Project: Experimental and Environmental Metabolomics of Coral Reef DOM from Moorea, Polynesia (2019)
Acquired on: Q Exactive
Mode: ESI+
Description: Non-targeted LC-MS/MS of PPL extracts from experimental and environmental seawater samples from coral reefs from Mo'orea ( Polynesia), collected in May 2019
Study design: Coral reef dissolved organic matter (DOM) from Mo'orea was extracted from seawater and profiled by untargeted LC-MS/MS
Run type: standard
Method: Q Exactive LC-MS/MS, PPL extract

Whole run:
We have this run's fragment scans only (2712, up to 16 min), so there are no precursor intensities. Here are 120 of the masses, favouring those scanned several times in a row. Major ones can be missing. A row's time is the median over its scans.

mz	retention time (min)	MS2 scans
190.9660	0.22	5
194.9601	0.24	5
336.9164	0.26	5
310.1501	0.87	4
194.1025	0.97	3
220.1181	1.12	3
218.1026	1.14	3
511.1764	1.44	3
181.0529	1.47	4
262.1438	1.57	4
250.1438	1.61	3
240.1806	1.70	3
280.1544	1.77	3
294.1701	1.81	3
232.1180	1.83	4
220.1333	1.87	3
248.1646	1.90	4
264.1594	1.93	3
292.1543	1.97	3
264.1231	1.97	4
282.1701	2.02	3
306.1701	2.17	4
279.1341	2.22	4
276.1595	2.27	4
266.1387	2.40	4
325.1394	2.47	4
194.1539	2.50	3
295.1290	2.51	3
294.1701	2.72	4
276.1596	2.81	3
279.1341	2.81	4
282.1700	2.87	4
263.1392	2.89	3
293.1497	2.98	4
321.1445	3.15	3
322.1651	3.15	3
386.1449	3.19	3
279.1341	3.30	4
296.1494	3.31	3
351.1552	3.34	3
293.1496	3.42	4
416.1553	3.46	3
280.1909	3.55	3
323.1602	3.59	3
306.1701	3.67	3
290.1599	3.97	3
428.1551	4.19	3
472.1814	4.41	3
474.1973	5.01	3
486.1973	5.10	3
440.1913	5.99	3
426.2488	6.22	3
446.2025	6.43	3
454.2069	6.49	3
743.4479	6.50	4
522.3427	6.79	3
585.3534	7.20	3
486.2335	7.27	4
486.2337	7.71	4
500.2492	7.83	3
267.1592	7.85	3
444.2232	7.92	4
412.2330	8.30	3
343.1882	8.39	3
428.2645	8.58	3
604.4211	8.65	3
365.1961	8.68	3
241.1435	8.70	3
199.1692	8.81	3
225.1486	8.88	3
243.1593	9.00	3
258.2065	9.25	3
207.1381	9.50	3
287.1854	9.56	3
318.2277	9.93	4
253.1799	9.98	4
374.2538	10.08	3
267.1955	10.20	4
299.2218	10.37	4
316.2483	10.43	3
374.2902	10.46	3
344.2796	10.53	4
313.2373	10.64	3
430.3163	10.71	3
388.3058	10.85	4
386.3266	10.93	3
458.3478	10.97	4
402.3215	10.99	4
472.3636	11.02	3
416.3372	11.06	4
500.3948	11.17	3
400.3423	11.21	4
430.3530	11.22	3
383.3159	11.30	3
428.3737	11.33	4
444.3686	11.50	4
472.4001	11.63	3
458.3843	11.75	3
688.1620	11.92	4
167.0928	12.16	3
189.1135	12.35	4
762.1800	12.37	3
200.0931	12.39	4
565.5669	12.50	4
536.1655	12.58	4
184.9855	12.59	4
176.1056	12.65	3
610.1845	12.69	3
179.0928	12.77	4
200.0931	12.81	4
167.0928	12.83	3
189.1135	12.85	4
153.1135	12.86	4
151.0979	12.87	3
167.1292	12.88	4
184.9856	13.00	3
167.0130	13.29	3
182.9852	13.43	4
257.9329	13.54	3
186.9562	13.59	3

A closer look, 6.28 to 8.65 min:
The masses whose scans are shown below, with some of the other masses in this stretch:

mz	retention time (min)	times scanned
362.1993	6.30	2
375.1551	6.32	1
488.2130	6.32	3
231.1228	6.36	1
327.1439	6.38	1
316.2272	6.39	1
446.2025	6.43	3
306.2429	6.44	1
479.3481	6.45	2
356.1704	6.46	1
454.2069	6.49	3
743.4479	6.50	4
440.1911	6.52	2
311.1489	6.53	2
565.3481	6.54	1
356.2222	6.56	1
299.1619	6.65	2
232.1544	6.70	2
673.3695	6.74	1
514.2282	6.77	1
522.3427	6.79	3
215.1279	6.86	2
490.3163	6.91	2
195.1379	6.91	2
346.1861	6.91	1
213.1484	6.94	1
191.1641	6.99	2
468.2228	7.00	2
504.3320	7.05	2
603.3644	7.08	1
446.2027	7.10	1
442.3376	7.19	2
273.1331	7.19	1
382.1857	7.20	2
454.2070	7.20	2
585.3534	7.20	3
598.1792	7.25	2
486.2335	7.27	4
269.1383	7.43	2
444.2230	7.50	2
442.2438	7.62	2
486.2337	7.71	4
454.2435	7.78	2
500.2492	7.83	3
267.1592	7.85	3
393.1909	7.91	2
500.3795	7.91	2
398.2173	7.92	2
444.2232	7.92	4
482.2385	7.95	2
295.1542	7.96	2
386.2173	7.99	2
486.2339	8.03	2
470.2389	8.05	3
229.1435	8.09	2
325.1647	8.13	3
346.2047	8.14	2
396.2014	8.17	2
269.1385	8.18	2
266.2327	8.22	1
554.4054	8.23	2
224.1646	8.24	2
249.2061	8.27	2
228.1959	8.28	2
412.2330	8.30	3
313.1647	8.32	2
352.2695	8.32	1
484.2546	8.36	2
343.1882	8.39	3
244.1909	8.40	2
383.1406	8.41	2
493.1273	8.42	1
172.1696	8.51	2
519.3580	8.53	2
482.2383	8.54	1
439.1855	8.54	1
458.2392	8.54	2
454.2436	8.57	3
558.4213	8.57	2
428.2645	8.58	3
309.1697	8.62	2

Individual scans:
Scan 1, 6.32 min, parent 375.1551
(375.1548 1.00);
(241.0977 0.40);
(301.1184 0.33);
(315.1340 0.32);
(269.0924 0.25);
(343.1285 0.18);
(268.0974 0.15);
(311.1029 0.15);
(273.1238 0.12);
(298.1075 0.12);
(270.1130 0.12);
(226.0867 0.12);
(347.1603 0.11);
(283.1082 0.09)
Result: Likely formula C19H22N2O6 ([M+H]+, ion C19H23N2O6+). (p = 0.86).
Annotated peaks:
- 375.1548 C19H23N2O6+ precursor
- 347.1603 C18H23N2O5+ (CO lost)
- 343.1285 C18H19N2O5+ (CH4O lost)
- 315.1340 C17H19N2O4+ (C2H4O2 lost)
- 311.1029 C17H15N2O4+
- 301.1184 C16H17N2O4+ (C3H6O2 lost)
- 298.1075 C17H16NO4+ (C2H7NO2 lost)
- 283.1082 C16H15N2O3+ (C3H8O3 lost)
- 273.1238 C15H17N2O3+ (C4H6O3 lost)
- 270.1130 C16H16NO3+ (C3H7NO3 lost)
- 269.0924 C15H13N2O3+ (C4H10O3 lost)
- 268.0974 C16H14NO3+ (C3H9NO3 lost)
- 241.0977 C14H13N2O2+ (C5H10O4 lost)
- 226.0867 C14H12NO2+ (C5H11NO4 lost)

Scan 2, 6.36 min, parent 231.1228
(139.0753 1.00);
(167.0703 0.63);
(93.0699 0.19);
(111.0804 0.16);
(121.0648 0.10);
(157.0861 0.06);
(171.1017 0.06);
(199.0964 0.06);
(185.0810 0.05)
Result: Likely formula C11H18O5 ([M+H]+, ion C11H19O5+). (p = 0.99).
Candidates for C11H18O5 [M+H]+, with the chance of each:
- dimethyl 4-oxononanedioate, COC(=O)CCCCC(=O)CCC(=O)OC: 0.18
- other: 0.82
Annotated peaks:
- 199.0964 C10H15O4+ (CH4O lost)
- 185.0810 C9H13O4+ (C2H6O lost)
- 171.1017 C9H15O3+ (C2H4O2 lost)
- 167.0703 C9H11O3+
- 157.0861 C8H13O3+ (C3H6O2 lost)
- 139.0753 C8H11O2+ (C3H8O3 lost)
- 121.0648 C8H9O+
- 111.0804 C7H11O+ (C4H8O4 lost)
- 93.0699 C7H9+ (C4H10O5 lost)

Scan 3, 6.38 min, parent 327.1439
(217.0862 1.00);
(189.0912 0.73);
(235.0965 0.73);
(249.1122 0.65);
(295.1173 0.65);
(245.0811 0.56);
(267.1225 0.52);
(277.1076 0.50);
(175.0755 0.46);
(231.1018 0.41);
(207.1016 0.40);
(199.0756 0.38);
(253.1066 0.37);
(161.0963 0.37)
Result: Likely formula C16H22O7 ([M+H]+, ion C16H23O7+). (p = 0.92).
Annotated peaks:
- 295.1173 C15H19O6+ (CH4O lost)
- 277.1076 C15H17O5+
- 267.1225 C14H19O5+ (C2H4O2 lost)
- 253.1066 C13H17O5+ (C3H6O2 lost)
- 249.1122 C14H17O4+ (C2H6O3 lost)
- 245.0811 C14H13O4+
- 235.0965 C13H15O4+ (C3H8O3 lost)
- 231.1018 C14H15O3+
- 217.0862 C13H13O3+
- 207.1016 C12H15O3+ (C4H8O4 lost)
- 199.0756 C13H11O2+
- 189.0912 C12H13O2+ (C4H10O5 lost)
- 175.0755 C11H11O2+ (C5H12O5 lost)
- 161.0963 C11H13O+ (C5H10O6 lost)

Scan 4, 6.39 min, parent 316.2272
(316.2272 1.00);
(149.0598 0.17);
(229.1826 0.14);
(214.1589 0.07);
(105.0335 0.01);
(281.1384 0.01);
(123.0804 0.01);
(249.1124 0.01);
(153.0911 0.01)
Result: The ion is C20H30NO2+. (p = 0.96).
Annotated peaks:
- 316.2272 C20H30NO2+ precursor
- 229.1826 C16H23N+•
- 214.1589 C15H20N+ (C5H10O2 lost)
- 153.0911 C9H13O2+ (C11H17N lost)
- 149.0598 C9H9O2+ (C11H21N lost)
- 123.0804 C8H11O+ (C12H19NO lost)
- 105.0335 C7H5O+

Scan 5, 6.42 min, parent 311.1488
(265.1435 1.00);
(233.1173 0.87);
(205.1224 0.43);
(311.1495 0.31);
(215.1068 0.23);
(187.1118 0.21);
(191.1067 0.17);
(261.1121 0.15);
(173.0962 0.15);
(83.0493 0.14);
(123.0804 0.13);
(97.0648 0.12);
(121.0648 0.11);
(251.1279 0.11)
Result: Level 3: related to the [M+H]+ ion of a known compound, COC(=O)C1=CC(O)C23OOC1CC2(C)CCC3C(C)C, with +O -H2 (+13.9793 Da). That gives C16H22O6 ([M+H]+). The formula is firmer than the structure.
Annotated peaks:
- 311.1495 C16H23O6+ precursor
- 265.1435 C15H21O4+ (CH2O2 lost)
- 261.1121 C15H17O4+
- 233.1173 C14H17O3+ (C2H6O3 lost)
- 215.1068 C14H15O2+
- 205.1224 C13H17O2+ (C3H6O4 lost)
- 191.1067 C12H15O2+ (C4H8O4 lost)
- 187.1118 C13H15O+ (C3H8O5 lost)
- 173.0962 C12H13O+ (C4H10O5 lost)
- 123.0804 C8H11O+ (C8H12O5 lost)
- 121.0648 C8H9O+ (C8H14O5 lost)
- 97.0648 C6H9O+
- 83.0493 C5H7O+

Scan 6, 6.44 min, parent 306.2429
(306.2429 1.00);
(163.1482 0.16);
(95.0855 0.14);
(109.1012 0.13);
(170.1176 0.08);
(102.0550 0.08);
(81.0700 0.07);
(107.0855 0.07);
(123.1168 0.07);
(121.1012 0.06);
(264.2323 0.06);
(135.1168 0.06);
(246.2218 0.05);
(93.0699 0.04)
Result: The ion is C19H32NO2+. (p = 0.99).
Annotated peaks:
- 306.2429 C19H32NO2+ precursor
- 264.2323 C17H30NO+ (C2H2O lost)
- 246.2218 C17H28N+ (C2H4O2 lost)
- 170.1176 C9H16NO2+ (C10H16 lost)
- 163.1482 C12H19+ (C7H13NO2 lost)
- 135.1168 C10H15+ (C9H17NO2 lost)
- 123.1168 C9H15+ (C10H17NO2 lost)
- 121.1012 C9H13+ (C10H19NO2 lost)
- 109.1012 C8H13+ (C11H19NO2 lost)
- 107.0855 C8H11+ (C11H21NO2 lost)
- 102.0550 C4H8NO2+
- 95.0855 C7H11+
- 93.0699 C7H9+
- 81.0700 C6H9+

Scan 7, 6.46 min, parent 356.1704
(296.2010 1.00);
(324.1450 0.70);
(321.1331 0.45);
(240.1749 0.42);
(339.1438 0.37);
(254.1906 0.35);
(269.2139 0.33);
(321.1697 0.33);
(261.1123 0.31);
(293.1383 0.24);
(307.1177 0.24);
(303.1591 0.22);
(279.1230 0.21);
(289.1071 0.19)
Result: The ion is C17H26NO7+. (p = 0.99).
Annotated peaks:
- 339.1438 C17H23O7+ (NH3 lost)
- 324.1450 C16H22NO6+ (CH4O lost)
- 321.1331 C17H21O6+ (H2O + NH3 lost)
- 307.1177 C16H19O6+
- 293.1383 C16H21O5+ (CH5NO2 lost)
- 289.1071 C16H17O5+
- 279.1230 C15H19O5+ (C2H7NO2 lost)
- 261.1123 C15H17O4+

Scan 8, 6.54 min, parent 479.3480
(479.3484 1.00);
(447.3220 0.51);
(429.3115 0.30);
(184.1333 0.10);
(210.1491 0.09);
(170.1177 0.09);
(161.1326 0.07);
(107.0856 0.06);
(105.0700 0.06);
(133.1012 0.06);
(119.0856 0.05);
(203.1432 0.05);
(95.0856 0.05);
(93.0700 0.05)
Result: Likely formula C27H46N2O5 ([M+H]+, ion C27H47N2O5+). (p = 0.97).
Annotated peaks:
- 479.3484 C27H47N2O5+ precursor
- 447.3220 C26H43N2O4+ (CH4O lost)
- 429.3115 C26H41N2O3+
- 210.1491 C12H20NO2+
- 203.1432 C14H19O+
- 184.1333 C10H18NO2+
- 170.1177 C9H16NO2+
- 161.1326 C12H17+
- 133.1012 C10H13+
- 119.0856 C9H11+
- 107.0856 C8H11+
- 105.0700 C8H9+
- 95.0856 C7H11+
- 93.0700 C7H9+

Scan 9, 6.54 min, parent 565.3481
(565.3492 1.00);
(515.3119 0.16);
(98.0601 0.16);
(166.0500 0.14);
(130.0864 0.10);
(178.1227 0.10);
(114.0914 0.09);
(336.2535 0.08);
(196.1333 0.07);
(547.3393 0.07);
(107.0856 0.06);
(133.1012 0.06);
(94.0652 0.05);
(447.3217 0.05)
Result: The ion is C30H49N2O8+. (p = 0.99).
Annotated peaks:
- 565.3492 C30H49N2O8+ precursor
- 547.3393 C30H47N2O7+ (H2O lost)
- 515.3119 C29H43N2O6+
- 447.3217 C26H43N2O4+ (C4H6O4 lost)
- 336.2535 C20H34NO3+
- 196.1333 C11H18NO2+
- 178.1227 C11H16NO+
- 166.0500 C8H8NO3+
- 133.1012 C10H13+
- 130.0864 C6H12NO2+
- 114.0914 C6H12NO+
- 107.0856 C8H11+
- 98.0601 C5H8NO+
- 94.0652 C6H8N+

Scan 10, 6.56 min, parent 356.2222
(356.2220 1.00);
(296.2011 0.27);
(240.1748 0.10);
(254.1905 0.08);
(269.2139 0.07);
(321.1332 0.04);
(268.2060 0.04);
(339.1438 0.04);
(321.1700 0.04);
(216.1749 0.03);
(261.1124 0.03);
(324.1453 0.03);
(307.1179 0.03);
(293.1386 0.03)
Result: The ion is C22H30NO3+. (p = 0.91).
Annotated peaks:
- 356.2220 C22H30NO3+ precursor
- 296.2011 C20H26NO+ (C2H4O2 lost)
- 269.2139 C19H27N+•
- 268.2060 C19H26N+ (C3H4O3 lost)
- 254.1905 C18H24N+ (C4H6O3 lost)
- 240.1748 C17H22N+ (C5H8O3 lost)
- 216.1749 C15H22N+ (C7H8O3 lost)

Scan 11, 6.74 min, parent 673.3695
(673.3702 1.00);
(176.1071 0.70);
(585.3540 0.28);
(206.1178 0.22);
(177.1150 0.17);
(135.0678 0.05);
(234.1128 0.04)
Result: Tentative formulas, best first: C36H53N2O10+, score 0.33.

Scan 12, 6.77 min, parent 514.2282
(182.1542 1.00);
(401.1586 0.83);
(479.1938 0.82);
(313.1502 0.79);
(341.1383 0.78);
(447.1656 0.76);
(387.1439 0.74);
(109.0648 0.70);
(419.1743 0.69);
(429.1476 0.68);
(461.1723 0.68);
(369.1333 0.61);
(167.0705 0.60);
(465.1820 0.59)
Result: The ion is C24H36NO11+. (p = 1.00).
Annotated peaks:
- 447.1656 C23H27O9+
- 401.1586 C22H25O7+
- 387.1439 C21H23O7+
- 369.1333 C21H21O6+
- 313.1502 C12H25O9+
- 182.1542 C11H20NO+
- 167.0705 C9H11O3+
- 109.0648 C7H9O+

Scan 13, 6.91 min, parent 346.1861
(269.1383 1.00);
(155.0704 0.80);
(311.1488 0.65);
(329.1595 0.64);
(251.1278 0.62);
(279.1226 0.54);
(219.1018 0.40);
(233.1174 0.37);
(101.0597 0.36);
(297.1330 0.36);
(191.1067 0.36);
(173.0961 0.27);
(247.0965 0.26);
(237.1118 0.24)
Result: Likely formula C16H24O7 ([M+NH4]+, ion C16H28NO7+). (p = 0.99).
Annotated peaks:
- 329.1595 C16H25O7+ (NH3 lost)
- 311.1488 C16H23O6+ (H2O + NH3 lost)
- 297.1330 C15H21O6+
- 279.1226 C15H19O5+
- 269.1383 C14H21O5+ (C2H7NO2 lost)
- 251.1278 C14H19O4+
- 247.0965 C14H15O4+
- 237.1118 C13H17O4+
- 233.1174 C14H17O3+
- 219.1018 C13H15O3+
- 173.0961 C12H13O+
- 155.0704 C8H11O3+ (C8H17NO4 lost)
- 101.0597 C5H9O2+

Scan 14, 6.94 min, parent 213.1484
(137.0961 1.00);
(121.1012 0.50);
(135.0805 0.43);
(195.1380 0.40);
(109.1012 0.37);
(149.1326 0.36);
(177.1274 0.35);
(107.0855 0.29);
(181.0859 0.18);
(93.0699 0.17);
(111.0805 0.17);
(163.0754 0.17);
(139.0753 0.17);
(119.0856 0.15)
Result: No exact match. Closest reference: 9-Epiblumenol B, CC1=CC(=O)CC(C)(C)C1(O)CCC(C)O ([M+H]+ 227.1642), shifted by -14.0157 (-CH2). That gives C12H20O3 ([M+H]+). Treat the relationship as a lead only.
Annotated peaks:
- 195.1380 C12H19O2+ (H2O lost)
- 177.1274 C12H17O+ (2 H2O lost)
- 149.1326 C11H17+ (CH2O2 + H2O lost)
- 139.0753 C8H11O2+ (C4H10O lost)
- 137.0961 C9H13O+ (C3H8O2 lost)
- 135.0805 C9H11O+
- 121.1012 C9H13+ (C3H8O3 lost)
- 119.0856 C9H11+
- 111.0805 C7H11O+ (C5H10O2 lost)
- 109.1012 C8H13+ (C4H8O3 lost)
- 107.0855 C8H11+ (C4H10O3 lost)
- 93.0699 C7H9+ (C5H12O3 lost)

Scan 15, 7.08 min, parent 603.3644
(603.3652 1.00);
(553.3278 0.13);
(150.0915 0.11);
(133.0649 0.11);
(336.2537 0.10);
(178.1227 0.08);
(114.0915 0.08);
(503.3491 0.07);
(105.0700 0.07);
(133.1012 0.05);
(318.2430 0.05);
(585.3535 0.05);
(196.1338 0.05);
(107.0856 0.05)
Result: Best ion formula, uncertain: C33H51N2O8+. (p = 0.85).
Annotated peaks:
- 603.3652 C33H51N2O8+ precursor
- 585.3535 C33H49N2O7+ (H2O lost)
- 553.3278 C32H45N2O6+
- 503.3491 C29H47N2O5+ (C4H4O3 lost)
- 336.2537 C20H34NO3+
- 318.2430 C20H32NO2+
- 196.1338 C11H18NO2+
- 178.1227 C11H16NO+
- 150.0915 C9H12NO+
- 133.1012 C10H13+
- 133.0649 C9H9O+
- 114.0915 C6H12NO+
- 107.0856 C8H11+
- 105.0700 C8H9+

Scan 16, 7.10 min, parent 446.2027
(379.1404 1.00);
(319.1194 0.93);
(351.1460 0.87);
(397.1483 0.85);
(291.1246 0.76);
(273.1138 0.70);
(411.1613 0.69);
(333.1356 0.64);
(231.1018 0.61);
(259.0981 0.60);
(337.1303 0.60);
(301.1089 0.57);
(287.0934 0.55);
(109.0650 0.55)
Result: Best ion formula, uncertain: C20H32NO10+. This ion alone may not settle the call.

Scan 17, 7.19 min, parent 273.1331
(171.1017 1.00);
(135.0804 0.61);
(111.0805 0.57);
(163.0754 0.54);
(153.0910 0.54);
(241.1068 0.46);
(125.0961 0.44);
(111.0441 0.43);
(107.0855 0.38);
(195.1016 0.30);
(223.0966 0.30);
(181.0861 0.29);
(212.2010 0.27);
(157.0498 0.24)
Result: Likely formula C13H20O6 ([M+H]+, ion C13H21O6+). (p = 0.92).
Annotated peaks:
- 241.1068 C12H17O5+ (CH4O lost)
- 223.0966 C12H15O4+
- 195.1016 C11H15O3+ (C2H6O3 lost)
- 181.0861 C10H13O3+ (C3H8O3 lost)
- 171.1017 C9H15O3+ (C4H6O3 lost)
- 163.0754 C10H11O2+
- 157.0498 C7H9O4+ (C6H12O2 lost)
- 153.0910 C9H13O2+ (C4H8O4 lost)
- 135.0804 C9H11O+ (C4H10O5 lost)
- 125.0961 C8H13O+ (C5H8O5 lost)
- 111.0805 C7H11O+ (C6H10O5 lost)
- 111.0441 C6H7O2+ (C7H14O4 lost)
- 107.0855 C8H11+ (C5H10O6 lost)

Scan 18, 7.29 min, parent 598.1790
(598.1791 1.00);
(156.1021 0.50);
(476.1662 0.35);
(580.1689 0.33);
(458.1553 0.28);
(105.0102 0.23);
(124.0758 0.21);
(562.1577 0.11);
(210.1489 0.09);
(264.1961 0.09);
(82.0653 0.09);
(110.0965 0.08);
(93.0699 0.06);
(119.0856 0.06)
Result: Losses from the precursor: H2O to 580.1689, 2 H2O to 562.1577. Fragments with one fitting formula: 156.1021 C8H14NO2+, 124.0758 C7H10NO+, 119.0856 C9H11+, 110.0965 C7H12N+, 93.0699 C7H9+, 82.0653 C5H8N+.

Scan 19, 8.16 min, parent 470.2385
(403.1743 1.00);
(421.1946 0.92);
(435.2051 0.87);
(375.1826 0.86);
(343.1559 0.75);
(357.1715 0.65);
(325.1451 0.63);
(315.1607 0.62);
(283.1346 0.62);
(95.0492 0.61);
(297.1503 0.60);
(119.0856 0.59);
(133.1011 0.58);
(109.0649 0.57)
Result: Likely formula C23H32O9 ([M+NH4]+, ion C23H36NO9+).

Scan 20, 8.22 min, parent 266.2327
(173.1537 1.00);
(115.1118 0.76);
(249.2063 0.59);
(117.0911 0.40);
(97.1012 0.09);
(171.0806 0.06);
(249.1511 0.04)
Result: [M+NH4]+ of C13H28O4; best candidate, uncertain: Tri(propylene glycol) butyl ether, CCCCOCC(C)OCC(C)OCC(C)O. (p = 0.70). Likely class: Organooxygen compounds.
Candidates for C13H28O4 [M+NH4]+, with the chance of each:
- Tri(propylene glycol) butyl ether, CCCCOCC(C)OCC(C)OCC(C)O: 0.70
- 3-[3-(3-butoxypropoxy)propoxy]propan-1-ol, CCCCOCCCOCCCOCCCO: 0.08
- other: 0.22
Annotated peaks:
- 249.2063 C13H29O4+ (NH3 lost)
- 173.1537 C10H21O2+
- 117.0911 C6H13O2+
- 115.1118 C7H15O+
- 97.1012 C7H13+

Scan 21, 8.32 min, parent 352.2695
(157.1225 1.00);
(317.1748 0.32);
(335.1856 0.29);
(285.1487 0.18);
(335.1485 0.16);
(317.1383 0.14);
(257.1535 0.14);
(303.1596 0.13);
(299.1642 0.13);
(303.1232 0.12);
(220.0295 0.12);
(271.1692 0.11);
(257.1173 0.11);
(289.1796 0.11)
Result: Tentatively 2-[2-[2-(2-ethoxyethoxy)ethoxy]ethoxy]ethyl heptanoate, CCCCCCC(=O)OCCOCCOCCOCCOCC or a related isomer (C17H34O6, [M+NH4]+).

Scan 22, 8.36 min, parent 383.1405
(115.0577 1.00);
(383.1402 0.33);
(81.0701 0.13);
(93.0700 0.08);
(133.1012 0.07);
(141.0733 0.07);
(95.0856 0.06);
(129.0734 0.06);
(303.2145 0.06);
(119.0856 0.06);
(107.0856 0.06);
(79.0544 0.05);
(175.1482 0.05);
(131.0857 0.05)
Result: Fragments with one fitting formula: 133.1012 C10H13+, 131.0857 C10H11+, 119.0856 C9H11+, 107.0856 C8H11+, 95.0856 C7H11+, 93.0700 C7H9+, 81.0701 C6H9+, 79.0544 C6H7+.

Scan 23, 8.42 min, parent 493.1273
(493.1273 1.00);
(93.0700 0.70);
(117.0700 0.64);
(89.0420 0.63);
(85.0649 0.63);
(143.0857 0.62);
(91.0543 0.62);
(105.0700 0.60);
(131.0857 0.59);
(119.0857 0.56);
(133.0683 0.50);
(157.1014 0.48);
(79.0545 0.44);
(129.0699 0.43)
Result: Fragments with one fitting formula: 157.1014 C12H13+, 143.0857 C11H11+, 131.0857 C10H11+, 129.0699 C10H9+, 119.0857 C9H11+, 117.0700 C9H9+, 105.0700 C8H9+, 93.0700 C7H9+, 91.0543 C7H7+, 85.0649 C5H9O+, 79.0545 C6H7+. Often a marker: 91.0543 (benzyl or tropylium); isomers are possible. Tentative formulas, best first: C22H25N2O9S+, score 0.45.

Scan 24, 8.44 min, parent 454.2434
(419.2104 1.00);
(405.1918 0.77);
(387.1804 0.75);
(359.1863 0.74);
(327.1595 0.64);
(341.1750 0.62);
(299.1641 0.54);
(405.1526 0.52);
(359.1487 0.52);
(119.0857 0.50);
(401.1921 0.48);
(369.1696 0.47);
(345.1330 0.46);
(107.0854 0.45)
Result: Likely formula C23H32O8 ([M+NH4]+, ion C23H36NO8+). (p = 0.94).
Annotated peaks:
- 405.1918 C22H29O7+
- 387.1804 C22H27O6+
- 369.1696 C22H25O5+
- 359.1863 C21H27O5+
- 359.1487 C20H23O6+
- 341.1750 C21H25O4+
- 327.1595 C20H23O4+
- 119.0857 C9H11+
- 107.0854 C8H11+

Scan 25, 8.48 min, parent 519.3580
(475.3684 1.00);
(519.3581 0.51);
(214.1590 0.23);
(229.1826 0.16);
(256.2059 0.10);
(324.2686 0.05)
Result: Likely formula C33H46N2O3 ([M+H]+, ion C33H47N2O3+). (p = 0.73).
Annotated peaks:
- 519.3581 C33H47N2O3+ precursor
- 475.3684 C32H47N2O+ (CO2 lost)
- 324.2686 C23H34N+ (C10H13NO3 lost)
- 256.2059 C18H26N+
- 229.1826 C16H23N+•
- 214.1590 C15H20N+

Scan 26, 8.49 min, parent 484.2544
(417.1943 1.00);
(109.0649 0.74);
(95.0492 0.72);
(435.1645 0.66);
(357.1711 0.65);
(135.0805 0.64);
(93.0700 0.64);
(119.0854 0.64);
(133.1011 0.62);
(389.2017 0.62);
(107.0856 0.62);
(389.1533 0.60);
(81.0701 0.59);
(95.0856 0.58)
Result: Likely formula C24H34O9 ([M+NH4]+, ion C24H38NO9+). (p = 0.94).
Annotated peaks:
- 135.0805 C9H11O+
- 133.1011 C10H13+
- 119.0854 C9H11+
- 109.0649 C7H9O+
- 107.0856 C8H11+
- 95.0856 C7H11+
- 95.0492 C6H7O+
- 93.0700 C7H9+
- 81.0701 C6H9+

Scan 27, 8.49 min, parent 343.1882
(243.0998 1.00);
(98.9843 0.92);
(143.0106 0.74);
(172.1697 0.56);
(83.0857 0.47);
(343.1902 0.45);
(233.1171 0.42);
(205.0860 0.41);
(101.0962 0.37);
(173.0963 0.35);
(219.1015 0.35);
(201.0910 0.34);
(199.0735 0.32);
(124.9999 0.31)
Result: Likely formula C14H31O7P ([M+H]+, ion C14H32O7P+). (p = 0.75).
Candidates for C14H31O7P [M+H]+, with the chance of each:
- bis(2-butoxyethyl) 2-hydroxyethyl phosphate, CCCCOCCOP(=O)(OCCO)OCCOCCCC: 0.18
- other: 0.82
Annotated peaks:
- 343.1902 C14H32O7P+ precursor
- 243.0998 C8H20O6P+ (C6H12O lost)
- 199.0735 C6H16O5P+ (C8H16O2 lost)
- 173.0963 C12H13O+
- 143.0106 C2H8O5P+
- 124.9999 C2H6O4P+
- 101.0962 C6H13O+
- 98.9843 H4O4P+
- 83.0857 C6H11+

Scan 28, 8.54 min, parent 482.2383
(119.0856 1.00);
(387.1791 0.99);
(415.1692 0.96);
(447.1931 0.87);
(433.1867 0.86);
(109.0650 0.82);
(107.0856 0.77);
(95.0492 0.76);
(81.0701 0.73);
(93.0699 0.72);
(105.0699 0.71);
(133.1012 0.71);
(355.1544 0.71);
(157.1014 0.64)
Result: Likely formula C24H32O9 ([M+NH4]+, ion C24H36NO9+). A better scan would help confirm this. (p = 0.93).
Annotated peaks:
- 433.1867 C23H29O8+
- 355.1544 C21H23O5+
- 157.1014 C12H13+
- 133.1012 C10H13+
- 119.0856 C9H11+
- 109.0650 C7H9O+
- 107.0856 C8H11+
- 105.0699 C8H9+
- 95.0492 C6H7O+
- 93.0699 C7H9+
- 81.0701 C6H9+

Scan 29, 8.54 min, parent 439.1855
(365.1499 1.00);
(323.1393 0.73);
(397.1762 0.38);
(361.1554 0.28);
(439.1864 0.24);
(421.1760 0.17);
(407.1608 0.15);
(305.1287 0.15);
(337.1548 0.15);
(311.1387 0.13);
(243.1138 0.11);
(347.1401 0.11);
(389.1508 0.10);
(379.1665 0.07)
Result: Likely formula C24H26N2O6 ([M+H]+, ion C24H27N2O6+). (p = 0.87).
Annotated peaks:
- 439.1864 C24H27N2O6+ precursor
- 421.1760 C24H25N2O5+ (H2O lost)
- 407.1608 C23H23N2O5+ (CH4O lost)
- 397.1762 C22H25N2O5+ (C2H2O lost)
- 389.1508 C23H21N2O4+
- 379.1665 C22H23N2O4+ (C2H4O2 lost)
- 365.1499 C21H21N2O4+ (C3H6O2 lost)
- 361.1554 C22H21N2O3+ (C2H6O3 lost)
- 347.1401 C21H19N2O3+ (C3H8O3 lost)
- 337.1548 C20H21N2O3+ (C4H6O3 lost)
- 323.1393 C19H19N2O3+ (C5H8O3 lost)
- 311.1387 C18H19N2O3+ (C6H8O3 lost)
- 305.1287 C19H17N2O2+ (C5H10O4 lost)
- 243.1138 C14H15N2O2+ (C10H12O4 lost)

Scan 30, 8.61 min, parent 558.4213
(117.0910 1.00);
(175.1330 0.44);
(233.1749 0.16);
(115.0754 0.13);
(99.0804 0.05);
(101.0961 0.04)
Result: [M+NH4]+ of C27H56O10; best candidate, uncertain: PPG (9), CC(O)COC(C)COC(C)COC(C)COC(C)COC(C)COC(C)COC(C)COC(C)CO. (p = 0.66). Likely class: Organooxygen compounds.
Candidates for C27H56O10 [M+NH4]+, with the chance of each:
- PPG (9), CC(O)COC(C)COC(C)COC(C)COC(C)COC(C)COC(C)COC(C)COC(C)CO: 0.66
- other: 0.34
Annotated peaks:
- 233.1749 C12H25O4+
- 175.1330 C9H19O3+
- 117.0910 C6H13O2+
- 115.0754 C6H11O2+
- 101.0961 C6H13O+
- 99.0804 C6H11O+

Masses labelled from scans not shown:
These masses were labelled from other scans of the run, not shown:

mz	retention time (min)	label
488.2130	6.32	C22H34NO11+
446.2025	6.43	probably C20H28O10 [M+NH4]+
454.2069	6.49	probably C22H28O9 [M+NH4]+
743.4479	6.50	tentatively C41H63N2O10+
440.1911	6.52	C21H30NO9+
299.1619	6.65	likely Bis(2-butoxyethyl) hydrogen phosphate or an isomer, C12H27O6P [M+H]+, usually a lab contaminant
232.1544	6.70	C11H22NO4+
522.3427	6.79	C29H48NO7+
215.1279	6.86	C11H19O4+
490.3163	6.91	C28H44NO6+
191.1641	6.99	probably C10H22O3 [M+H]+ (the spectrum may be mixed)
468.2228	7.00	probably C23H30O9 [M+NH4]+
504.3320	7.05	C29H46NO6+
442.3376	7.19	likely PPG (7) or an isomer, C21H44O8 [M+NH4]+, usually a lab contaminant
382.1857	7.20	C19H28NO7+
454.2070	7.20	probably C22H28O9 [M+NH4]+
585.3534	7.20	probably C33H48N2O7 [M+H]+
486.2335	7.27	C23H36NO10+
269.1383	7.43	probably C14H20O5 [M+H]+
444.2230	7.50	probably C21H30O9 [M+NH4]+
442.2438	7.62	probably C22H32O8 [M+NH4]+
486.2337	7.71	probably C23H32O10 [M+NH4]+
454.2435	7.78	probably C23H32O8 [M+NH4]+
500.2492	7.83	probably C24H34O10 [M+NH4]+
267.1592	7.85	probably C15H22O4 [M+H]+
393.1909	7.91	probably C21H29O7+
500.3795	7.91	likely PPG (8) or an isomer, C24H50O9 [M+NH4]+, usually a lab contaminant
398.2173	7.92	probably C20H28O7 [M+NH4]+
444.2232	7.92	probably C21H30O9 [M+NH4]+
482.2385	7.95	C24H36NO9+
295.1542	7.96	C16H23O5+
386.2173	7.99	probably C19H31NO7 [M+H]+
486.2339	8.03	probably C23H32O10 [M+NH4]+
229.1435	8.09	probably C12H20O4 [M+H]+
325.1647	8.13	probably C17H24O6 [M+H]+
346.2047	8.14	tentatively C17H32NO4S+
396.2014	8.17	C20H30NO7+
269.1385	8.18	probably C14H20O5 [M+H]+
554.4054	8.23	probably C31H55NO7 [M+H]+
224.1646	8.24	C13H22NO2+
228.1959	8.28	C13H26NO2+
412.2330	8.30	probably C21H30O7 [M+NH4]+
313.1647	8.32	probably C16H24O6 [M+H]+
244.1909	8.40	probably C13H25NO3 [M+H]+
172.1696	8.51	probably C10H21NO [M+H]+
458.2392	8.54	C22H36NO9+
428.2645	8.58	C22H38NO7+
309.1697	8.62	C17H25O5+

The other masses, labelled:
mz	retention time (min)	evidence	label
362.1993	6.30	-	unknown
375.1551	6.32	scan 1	probably C19H22N2O6 [M+H]+
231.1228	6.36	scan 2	probably C11H18O5 [M+H]+
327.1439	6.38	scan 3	probably C16H22O7 [M+H]+
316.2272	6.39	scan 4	C20H30NO2+
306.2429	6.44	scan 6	C19H32NO2+
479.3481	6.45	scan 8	probably C27H46N2O5 [M+H]+
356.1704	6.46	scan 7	C17H26NO7+
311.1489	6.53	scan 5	probably C16H22O6 [M+H]+
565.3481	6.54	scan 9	C30H49N2O8+
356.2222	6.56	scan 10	C22H30NO3+
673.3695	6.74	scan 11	unknown
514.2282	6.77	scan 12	C24H36NO11+
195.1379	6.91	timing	probably [M+H-H2O]+ of the molecule that gives 213.1484 (C12H20O3)
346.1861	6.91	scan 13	probably C16H24O7 [M+NH4]+
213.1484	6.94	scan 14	probably C12H20O3 [M+H]+
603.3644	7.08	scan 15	tentatively C33H51N2O8+
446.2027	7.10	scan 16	tentatively C20H32NO10+
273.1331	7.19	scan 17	probably C13H20O6 [M+H]+
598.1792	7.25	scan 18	unknown
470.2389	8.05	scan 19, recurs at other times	probably C23H32O9 [M+NH4]+ (perhaps background, or a peak's tail)
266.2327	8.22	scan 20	tentatively Tri(propylene glycol) butyl ether, C13H28O4 [M+NH4]+, usually a lab contaminant
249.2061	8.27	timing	probably [M+H]+ of the molecule that gives 266.2327 (tentatively Tri(propylene glycol) butyl ether), usually a lab contaminant
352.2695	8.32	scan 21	tentatively 2-[2-[2-(2-ethoxyethoxy)ethoxy]ethoxy]ethyl heptanoate or an isomer, C17H34O6 [M+NH4]+, usually a lab contaminant
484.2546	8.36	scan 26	probably C24H34O9 [M+NH4]+
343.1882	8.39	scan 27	probably C14H31O7P [M+H]+
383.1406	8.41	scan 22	unknown
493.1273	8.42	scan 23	unknown
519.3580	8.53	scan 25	probably C33H46N2O3 [M+H]+
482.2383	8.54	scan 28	probably C24H32O9 [M+NH4]+
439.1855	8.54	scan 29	probably C24H26N2O6 [M+H]+
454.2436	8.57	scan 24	probably C23H32O8 [M+NH4]+
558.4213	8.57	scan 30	tentatively PPG (9), C27H56O10 [M+NH4]+, usually a lab contaminant

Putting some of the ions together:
- At 6.94 min, 2 masses probably come from one molecule, C12H20O3: 213.1484 [M+H]+ and 195.1379 [M+H-H2O]+.
- At 8.22 min, 2 masses probably come from one molecule, tentatively Tri(propylene glycol) butyl ether (C13H28O4), usually a lab contaminant: 266.2327 [M+NH4]+ and 249.2061 [M+H]+.